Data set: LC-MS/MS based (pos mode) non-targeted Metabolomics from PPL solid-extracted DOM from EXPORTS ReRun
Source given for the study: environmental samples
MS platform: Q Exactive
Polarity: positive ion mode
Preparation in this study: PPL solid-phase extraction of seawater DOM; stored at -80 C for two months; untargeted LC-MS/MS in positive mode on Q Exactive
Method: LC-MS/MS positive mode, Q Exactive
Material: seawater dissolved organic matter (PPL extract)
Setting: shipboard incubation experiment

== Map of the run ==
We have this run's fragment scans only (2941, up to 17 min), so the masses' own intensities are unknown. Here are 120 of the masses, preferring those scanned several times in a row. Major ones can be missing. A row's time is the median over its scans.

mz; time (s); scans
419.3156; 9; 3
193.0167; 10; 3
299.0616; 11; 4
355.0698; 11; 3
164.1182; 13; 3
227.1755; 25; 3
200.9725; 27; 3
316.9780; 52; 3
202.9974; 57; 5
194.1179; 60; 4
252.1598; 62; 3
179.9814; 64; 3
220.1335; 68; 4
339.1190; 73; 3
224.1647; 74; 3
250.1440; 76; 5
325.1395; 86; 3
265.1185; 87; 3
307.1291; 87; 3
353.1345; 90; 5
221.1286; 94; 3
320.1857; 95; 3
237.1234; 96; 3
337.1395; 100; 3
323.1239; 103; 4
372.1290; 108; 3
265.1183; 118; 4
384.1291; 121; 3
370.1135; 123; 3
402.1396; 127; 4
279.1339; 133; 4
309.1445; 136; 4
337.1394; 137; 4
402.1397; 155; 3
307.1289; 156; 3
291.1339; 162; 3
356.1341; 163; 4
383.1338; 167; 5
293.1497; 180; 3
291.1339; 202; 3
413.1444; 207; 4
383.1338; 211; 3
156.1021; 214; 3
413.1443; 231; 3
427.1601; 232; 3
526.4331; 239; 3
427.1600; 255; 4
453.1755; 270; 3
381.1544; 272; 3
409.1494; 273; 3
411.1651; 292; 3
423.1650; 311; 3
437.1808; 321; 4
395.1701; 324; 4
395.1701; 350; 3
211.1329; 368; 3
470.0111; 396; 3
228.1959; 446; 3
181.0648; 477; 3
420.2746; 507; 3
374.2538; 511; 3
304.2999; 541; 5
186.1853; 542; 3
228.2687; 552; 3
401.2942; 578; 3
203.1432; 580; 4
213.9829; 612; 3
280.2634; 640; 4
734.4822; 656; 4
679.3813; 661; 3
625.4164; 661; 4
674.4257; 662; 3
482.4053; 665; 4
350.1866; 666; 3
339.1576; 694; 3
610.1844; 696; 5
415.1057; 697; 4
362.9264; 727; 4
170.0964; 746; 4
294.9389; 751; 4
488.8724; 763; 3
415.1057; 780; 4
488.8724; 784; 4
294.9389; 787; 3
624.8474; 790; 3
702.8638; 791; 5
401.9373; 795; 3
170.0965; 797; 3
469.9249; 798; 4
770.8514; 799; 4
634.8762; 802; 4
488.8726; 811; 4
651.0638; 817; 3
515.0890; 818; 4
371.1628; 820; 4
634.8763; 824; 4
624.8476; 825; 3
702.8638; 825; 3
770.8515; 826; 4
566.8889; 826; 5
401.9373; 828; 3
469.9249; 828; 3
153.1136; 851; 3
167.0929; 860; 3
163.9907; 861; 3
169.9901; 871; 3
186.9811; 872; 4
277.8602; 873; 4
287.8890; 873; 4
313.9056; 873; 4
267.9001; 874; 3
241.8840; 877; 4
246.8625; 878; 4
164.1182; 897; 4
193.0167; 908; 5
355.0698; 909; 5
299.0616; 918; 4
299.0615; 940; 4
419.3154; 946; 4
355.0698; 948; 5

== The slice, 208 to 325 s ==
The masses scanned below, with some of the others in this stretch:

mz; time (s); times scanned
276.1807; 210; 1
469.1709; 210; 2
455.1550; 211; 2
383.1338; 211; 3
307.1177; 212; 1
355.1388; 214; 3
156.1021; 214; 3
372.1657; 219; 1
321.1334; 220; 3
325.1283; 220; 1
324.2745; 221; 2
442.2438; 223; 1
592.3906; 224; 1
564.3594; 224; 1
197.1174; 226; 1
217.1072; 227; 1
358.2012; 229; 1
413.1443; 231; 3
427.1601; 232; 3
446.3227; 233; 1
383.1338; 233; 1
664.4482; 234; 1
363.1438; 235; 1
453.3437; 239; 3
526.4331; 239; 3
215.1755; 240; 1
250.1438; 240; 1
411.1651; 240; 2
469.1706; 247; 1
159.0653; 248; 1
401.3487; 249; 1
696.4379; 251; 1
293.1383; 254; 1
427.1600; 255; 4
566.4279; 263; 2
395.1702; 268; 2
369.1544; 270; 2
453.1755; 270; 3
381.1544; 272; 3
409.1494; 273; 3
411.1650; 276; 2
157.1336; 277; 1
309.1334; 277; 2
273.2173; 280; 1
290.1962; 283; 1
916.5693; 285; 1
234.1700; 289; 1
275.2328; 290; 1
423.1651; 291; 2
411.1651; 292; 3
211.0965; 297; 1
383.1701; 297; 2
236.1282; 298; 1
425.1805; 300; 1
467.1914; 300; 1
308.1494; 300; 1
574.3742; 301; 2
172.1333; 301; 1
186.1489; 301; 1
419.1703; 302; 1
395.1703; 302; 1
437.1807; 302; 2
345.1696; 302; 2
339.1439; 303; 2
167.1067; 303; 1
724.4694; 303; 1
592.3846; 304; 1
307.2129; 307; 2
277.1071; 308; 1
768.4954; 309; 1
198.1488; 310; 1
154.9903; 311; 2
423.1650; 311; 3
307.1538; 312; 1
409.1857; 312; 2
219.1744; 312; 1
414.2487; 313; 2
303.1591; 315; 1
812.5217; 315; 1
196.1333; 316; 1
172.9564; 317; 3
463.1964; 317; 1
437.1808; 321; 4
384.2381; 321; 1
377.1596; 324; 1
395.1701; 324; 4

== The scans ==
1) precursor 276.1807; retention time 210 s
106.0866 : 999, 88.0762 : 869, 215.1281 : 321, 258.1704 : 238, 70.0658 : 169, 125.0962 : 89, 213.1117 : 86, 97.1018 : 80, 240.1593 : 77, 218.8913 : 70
Ion C13H26NO5+, likely [M+H]+ of C13H25NO5; structure open.
Ranked candidates for C13H25NO5 [M+H]+:
O=C(O)CCCCCCCC(=O)OCCNCCO (in silico): 0.19
O=C(O)CCCCCCCC(=O)N(CCO)CCO (in silico): 0.05
other: 0.76

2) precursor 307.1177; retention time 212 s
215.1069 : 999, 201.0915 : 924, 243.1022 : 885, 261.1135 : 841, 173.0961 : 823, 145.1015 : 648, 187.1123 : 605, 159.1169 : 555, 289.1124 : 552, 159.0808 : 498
Ion C16H19O6+, likely [M+H]+ of C16H18O6; structure open.

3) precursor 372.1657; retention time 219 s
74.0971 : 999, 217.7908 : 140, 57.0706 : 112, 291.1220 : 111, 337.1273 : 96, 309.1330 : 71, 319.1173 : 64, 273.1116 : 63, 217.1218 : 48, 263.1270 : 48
Composition C17H26NO8+; not identified further.

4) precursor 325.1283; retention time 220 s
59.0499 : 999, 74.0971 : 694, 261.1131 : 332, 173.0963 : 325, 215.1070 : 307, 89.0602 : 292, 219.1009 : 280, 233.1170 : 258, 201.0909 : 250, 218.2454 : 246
Ion C16H21O7+, likely [M+H]+ of C16H20O7; structure open.

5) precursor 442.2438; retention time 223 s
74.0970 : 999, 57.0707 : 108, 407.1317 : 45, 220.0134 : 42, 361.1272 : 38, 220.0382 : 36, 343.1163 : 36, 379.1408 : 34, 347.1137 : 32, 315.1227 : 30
Ion formula probably C22H36NO8+.

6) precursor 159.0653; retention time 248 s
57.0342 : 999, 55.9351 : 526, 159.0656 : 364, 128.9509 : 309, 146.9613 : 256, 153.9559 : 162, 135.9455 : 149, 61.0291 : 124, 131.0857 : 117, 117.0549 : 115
Neutral losses: C2H2O to 117.0549. Ion formula probably C7H11O4+. May be an in-source fragment.

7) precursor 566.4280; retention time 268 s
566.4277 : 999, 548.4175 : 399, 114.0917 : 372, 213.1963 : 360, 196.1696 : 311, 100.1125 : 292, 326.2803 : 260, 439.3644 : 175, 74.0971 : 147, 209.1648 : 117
Ion C30H56N5O5+, likely [M+H]+ of C30H55N5O5; structure open.

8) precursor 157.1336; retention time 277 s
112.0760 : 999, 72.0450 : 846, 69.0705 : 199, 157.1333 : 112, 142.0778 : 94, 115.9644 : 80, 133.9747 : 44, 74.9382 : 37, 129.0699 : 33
Ion C8H17N2O+, likely [M+H]+ of C8H16N2O; structure open.
Ranked candidates for C8H16N2O [M+H]+:
N,N-dimethylpiperidine-1-carboxamide, CN(C)C(=O)N1CCCCC1: 0.43
other: 0.57

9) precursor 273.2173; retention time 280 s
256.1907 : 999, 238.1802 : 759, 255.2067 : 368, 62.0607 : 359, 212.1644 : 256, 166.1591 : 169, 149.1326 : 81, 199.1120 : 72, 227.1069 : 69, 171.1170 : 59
Ion C14H29N2O3+, likely [M+H]+ of C14H28N2O3; structure open.
Ranked candidates for C14H28N2O3 [M+H]+:
N'-(2-hydroxyethyl)dodecanediamide, NC(=O)CCCCCCCCCCC(=O)NCCO: 0.29
other: 0.71

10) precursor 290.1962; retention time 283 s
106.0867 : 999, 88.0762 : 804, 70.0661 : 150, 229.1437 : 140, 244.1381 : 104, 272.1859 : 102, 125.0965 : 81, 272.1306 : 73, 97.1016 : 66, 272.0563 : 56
Ion C14H28NO5+, likely [M+H]+ of C14H27NO5; structure open.
Ranked candidates for C14H27NO5 [M+H]+:
O=C(O)CCCCCCCCC(=O)OCCNCCO (in silico): 0.11
other: 0.89

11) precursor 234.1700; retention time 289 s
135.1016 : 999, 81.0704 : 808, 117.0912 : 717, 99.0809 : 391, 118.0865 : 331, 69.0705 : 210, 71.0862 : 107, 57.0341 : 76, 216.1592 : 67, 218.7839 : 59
Composition C11H24NO4+; not identified further.

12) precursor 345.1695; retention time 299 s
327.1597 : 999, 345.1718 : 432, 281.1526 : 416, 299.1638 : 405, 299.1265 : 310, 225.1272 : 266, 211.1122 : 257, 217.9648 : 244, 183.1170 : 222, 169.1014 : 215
Composition C20H25O5+; not identified further.

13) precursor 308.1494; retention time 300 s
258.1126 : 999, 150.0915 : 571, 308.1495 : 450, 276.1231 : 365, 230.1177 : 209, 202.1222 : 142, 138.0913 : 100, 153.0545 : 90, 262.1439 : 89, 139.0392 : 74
Ion C16H22NO5+, likely [M+H]+ of C16H21NO5; structure open.

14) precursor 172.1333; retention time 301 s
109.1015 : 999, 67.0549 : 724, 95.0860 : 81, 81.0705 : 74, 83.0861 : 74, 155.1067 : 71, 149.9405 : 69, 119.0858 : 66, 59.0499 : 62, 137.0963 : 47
Composition C9H18NO2+; not identified further.

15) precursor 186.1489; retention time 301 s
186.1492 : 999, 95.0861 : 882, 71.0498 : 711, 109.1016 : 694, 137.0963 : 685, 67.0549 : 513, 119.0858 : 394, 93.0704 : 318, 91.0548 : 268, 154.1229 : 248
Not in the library, but it fragments like gabapentin (NCC1(CC(=O)O)CCCCC1) offset by +14.0157 = +CH2. So [M+H]+ of C10H19NO2. Treat the relationship as a lead only.

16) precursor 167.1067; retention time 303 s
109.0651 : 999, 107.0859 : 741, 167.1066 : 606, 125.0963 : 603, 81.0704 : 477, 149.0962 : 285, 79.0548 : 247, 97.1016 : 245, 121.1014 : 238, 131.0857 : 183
Composition C10H15O2+; not identified further.

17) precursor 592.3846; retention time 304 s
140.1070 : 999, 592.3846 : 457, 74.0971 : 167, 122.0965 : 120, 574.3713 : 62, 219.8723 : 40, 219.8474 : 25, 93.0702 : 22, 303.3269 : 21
Composition C33H54NO8+; not identified further.

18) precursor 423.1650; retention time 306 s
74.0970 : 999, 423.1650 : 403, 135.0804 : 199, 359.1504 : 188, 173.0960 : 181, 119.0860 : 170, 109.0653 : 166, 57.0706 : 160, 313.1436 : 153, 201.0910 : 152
Neutral losses: CH2O2 + H2O to 359.1504. Ion formula probably C21H27O9+.

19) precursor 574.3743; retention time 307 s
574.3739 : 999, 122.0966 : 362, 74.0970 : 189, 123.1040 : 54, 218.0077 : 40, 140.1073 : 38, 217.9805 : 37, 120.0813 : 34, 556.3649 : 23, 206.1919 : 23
Ion formula probably C33H52NO7+. Another ion of the same compound would help confirm this.

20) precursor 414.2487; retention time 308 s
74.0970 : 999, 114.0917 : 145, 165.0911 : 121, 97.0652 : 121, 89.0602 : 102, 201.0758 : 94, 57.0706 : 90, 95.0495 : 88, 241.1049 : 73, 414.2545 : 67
Composition C21H36NO7+; not identified further.

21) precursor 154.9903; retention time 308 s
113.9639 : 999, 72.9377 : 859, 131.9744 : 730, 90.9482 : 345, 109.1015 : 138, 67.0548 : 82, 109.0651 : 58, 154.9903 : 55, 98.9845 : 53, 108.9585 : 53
Reads as inorganic or metal-containing ion.

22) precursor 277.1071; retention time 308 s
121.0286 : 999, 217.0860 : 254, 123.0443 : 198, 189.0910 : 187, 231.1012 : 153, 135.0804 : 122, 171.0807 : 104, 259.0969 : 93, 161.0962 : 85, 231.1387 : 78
Composition C15H17O5+; not identified further.

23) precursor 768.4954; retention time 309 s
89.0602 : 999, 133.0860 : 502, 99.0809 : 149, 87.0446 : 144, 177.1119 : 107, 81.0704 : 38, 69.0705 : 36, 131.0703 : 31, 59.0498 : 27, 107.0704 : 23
Ion C34H74NO17+, likely [M+NH4]+ of C34H70O17; structure open.
Ranked candidates for C34H70O17 [M+NH4]+:
CCC(CO)(COCCOCCOCCOCCOCCOCCOCCO)COCCOCCOCCOCCOCCOCCOCCO (in silico): 0.07
CCC(COCCOCCOCCOCCO)(COCCOCCOCCOCCOCCO)COCCOCCOCCOCCOCCO (in silico): 0.04
other: 0.89

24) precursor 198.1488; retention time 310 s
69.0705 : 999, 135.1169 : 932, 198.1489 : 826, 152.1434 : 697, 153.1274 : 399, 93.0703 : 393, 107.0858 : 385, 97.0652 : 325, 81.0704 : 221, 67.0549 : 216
Composition C11H20NO2+; not identified further.

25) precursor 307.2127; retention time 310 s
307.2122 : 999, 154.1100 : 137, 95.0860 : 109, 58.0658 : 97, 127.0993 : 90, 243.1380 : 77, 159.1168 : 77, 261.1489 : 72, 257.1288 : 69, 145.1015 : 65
Possibly a dimer of the ion at 154.1100. Small ions: 95.0860 C7H11+.

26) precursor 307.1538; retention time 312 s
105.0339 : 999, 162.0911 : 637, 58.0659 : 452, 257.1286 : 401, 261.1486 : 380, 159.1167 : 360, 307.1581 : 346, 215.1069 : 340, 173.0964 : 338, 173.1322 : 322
Neutral losses: CH2O2 to 261.1486. Ion C17H23O5+, likely [M+H]+ of C17H22O5; structure open.

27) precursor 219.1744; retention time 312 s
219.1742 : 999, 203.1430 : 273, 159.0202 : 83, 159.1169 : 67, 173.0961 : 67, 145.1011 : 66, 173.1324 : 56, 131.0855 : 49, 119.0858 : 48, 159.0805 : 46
Composition C15H23O+; not identified further.

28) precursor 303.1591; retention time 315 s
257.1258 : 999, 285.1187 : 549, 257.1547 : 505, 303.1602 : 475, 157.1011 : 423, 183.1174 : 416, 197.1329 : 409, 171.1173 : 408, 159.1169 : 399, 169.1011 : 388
Neutral losses: CH2O2 to 257.1547, C5H8O4 to 171.1173, C6H10O4 to 157.1011. Composition C18H23O4+; not identified further.

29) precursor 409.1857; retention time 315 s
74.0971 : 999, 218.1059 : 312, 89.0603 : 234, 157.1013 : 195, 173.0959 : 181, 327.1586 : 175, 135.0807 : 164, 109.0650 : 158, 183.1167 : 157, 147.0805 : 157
Ion C21H29O8+, likely [M+H]+ of C21H28O8; structure open.
Ranked candidates for C21H28O8 [M+H]+:
Triacetoxyscirpenol, CC(=O)OCC12CCC(C)=CC1OC1C(OC(C)=O)C(OC(C)=O)C2(C)C12CO2: 0.20
other: 0.80

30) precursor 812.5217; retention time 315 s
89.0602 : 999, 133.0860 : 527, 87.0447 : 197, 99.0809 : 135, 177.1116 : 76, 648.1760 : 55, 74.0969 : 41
Ion C36H78NO18+, likely [M+NH4]+ of C36H74O18; structure open.

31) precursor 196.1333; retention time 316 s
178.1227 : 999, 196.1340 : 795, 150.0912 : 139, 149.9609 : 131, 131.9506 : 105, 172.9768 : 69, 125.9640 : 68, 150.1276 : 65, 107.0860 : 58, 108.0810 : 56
Composition C11H18NO2+; not identified further.

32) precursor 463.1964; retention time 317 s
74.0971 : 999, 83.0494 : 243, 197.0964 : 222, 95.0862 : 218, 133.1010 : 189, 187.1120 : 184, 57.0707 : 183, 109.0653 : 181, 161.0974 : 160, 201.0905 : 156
Ion formula probably C24H31O9+.

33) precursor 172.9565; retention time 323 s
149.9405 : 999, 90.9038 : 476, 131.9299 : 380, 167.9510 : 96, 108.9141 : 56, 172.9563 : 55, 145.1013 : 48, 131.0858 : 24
Reads as inorganic or metal-containing ion.

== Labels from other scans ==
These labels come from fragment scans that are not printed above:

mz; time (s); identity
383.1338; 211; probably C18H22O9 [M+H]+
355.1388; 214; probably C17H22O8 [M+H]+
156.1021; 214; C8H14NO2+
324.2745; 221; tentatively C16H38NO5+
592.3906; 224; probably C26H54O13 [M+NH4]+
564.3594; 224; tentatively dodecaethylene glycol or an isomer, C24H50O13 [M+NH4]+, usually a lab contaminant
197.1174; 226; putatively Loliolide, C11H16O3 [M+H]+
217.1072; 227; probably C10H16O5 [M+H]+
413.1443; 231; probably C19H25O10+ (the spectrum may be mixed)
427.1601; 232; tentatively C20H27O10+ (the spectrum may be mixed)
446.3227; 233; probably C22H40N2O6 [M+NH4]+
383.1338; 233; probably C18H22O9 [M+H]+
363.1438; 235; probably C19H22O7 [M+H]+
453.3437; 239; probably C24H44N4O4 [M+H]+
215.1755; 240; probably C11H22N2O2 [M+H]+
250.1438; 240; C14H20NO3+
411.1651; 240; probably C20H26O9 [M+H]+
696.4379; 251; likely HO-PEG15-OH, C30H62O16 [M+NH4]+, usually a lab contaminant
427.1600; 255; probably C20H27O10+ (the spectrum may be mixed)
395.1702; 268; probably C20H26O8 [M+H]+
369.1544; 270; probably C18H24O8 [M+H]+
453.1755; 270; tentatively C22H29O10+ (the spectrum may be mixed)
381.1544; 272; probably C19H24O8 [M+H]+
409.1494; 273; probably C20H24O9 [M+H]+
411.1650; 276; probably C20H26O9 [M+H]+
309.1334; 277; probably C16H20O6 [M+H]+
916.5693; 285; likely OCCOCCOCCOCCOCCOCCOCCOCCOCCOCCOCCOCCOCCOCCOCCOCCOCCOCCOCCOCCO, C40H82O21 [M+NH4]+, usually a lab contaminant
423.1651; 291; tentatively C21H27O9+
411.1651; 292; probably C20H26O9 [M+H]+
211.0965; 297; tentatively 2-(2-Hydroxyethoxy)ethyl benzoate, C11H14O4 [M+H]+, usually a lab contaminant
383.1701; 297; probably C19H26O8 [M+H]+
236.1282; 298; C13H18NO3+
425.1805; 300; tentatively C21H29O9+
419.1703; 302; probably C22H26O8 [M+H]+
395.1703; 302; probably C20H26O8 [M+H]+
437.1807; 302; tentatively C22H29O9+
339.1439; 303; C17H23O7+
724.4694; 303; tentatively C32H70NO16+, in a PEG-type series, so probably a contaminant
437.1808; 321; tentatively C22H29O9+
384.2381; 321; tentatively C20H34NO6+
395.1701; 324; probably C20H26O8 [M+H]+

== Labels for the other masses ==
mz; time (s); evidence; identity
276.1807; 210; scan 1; probably C13H25NO5 [M+H]+
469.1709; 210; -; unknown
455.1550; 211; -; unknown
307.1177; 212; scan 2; probably C16H18O6 [M+H]+
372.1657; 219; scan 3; C17H26NO8+
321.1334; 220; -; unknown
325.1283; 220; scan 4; probably C16H20O7 [M+H]+
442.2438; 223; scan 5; tentatively C22H36NO8+
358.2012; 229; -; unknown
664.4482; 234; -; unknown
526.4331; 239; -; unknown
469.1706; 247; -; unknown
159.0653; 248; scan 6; tentatively C7H11O4+
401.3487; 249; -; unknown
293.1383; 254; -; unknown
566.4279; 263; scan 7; probably C30H55N5O5 [M+H]+
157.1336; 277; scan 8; probably C8H16N2O [M+H]+
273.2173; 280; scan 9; probably C14H28N2O3 [M+H]+
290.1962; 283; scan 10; probably C14H27NO5 [M+H]+
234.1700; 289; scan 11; C11H24NO4+
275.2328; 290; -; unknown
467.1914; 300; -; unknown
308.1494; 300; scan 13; probably C16H21NO5 [M+H]+
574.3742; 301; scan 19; tentatively C33H52NO7+
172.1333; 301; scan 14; C9H18NO2+
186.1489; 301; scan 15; probably C10H19NO2 [M+H]+
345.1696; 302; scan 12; C20H25O5+
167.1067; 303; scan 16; C10H15O2+
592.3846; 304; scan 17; C33H54NO8+
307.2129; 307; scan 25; unknown
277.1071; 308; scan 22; C15H17O5+
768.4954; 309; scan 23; probably C34H70O17 [M+NH4]+, in a PEG-type series, so probably a contaminant
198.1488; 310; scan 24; C11H20NO2+
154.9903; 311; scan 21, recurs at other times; probably an inorganic or metal-containing ion (perhaps background, or a peak's tail)
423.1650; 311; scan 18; tentatively C21H27O9+
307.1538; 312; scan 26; probably C17H22O5 [M+H]+
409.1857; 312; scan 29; probably C21H28O8 [M+H]+
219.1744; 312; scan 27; C15H23O+
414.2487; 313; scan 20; C21H36NO7+
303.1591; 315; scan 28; C18H23O4+
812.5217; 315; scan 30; probably C36H74O18 [M+NH4]+, in a PEG-type series, so probably a contaminant
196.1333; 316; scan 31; C11H18NO2+
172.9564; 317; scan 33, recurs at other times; probably an inorganic or metal-containing ion (perhaps background, or a peak's tail)
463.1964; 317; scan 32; tentatively C24H31O9+
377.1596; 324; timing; probably [M+H-H2O]+ of the molecule that gives 395.1701 (C20H26O8)

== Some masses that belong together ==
- At 324 s, 2 masses probably come from one molecule, C20H26O8: 395.1701 [M+H]+ and 377.1596 [M+H-H2O]+.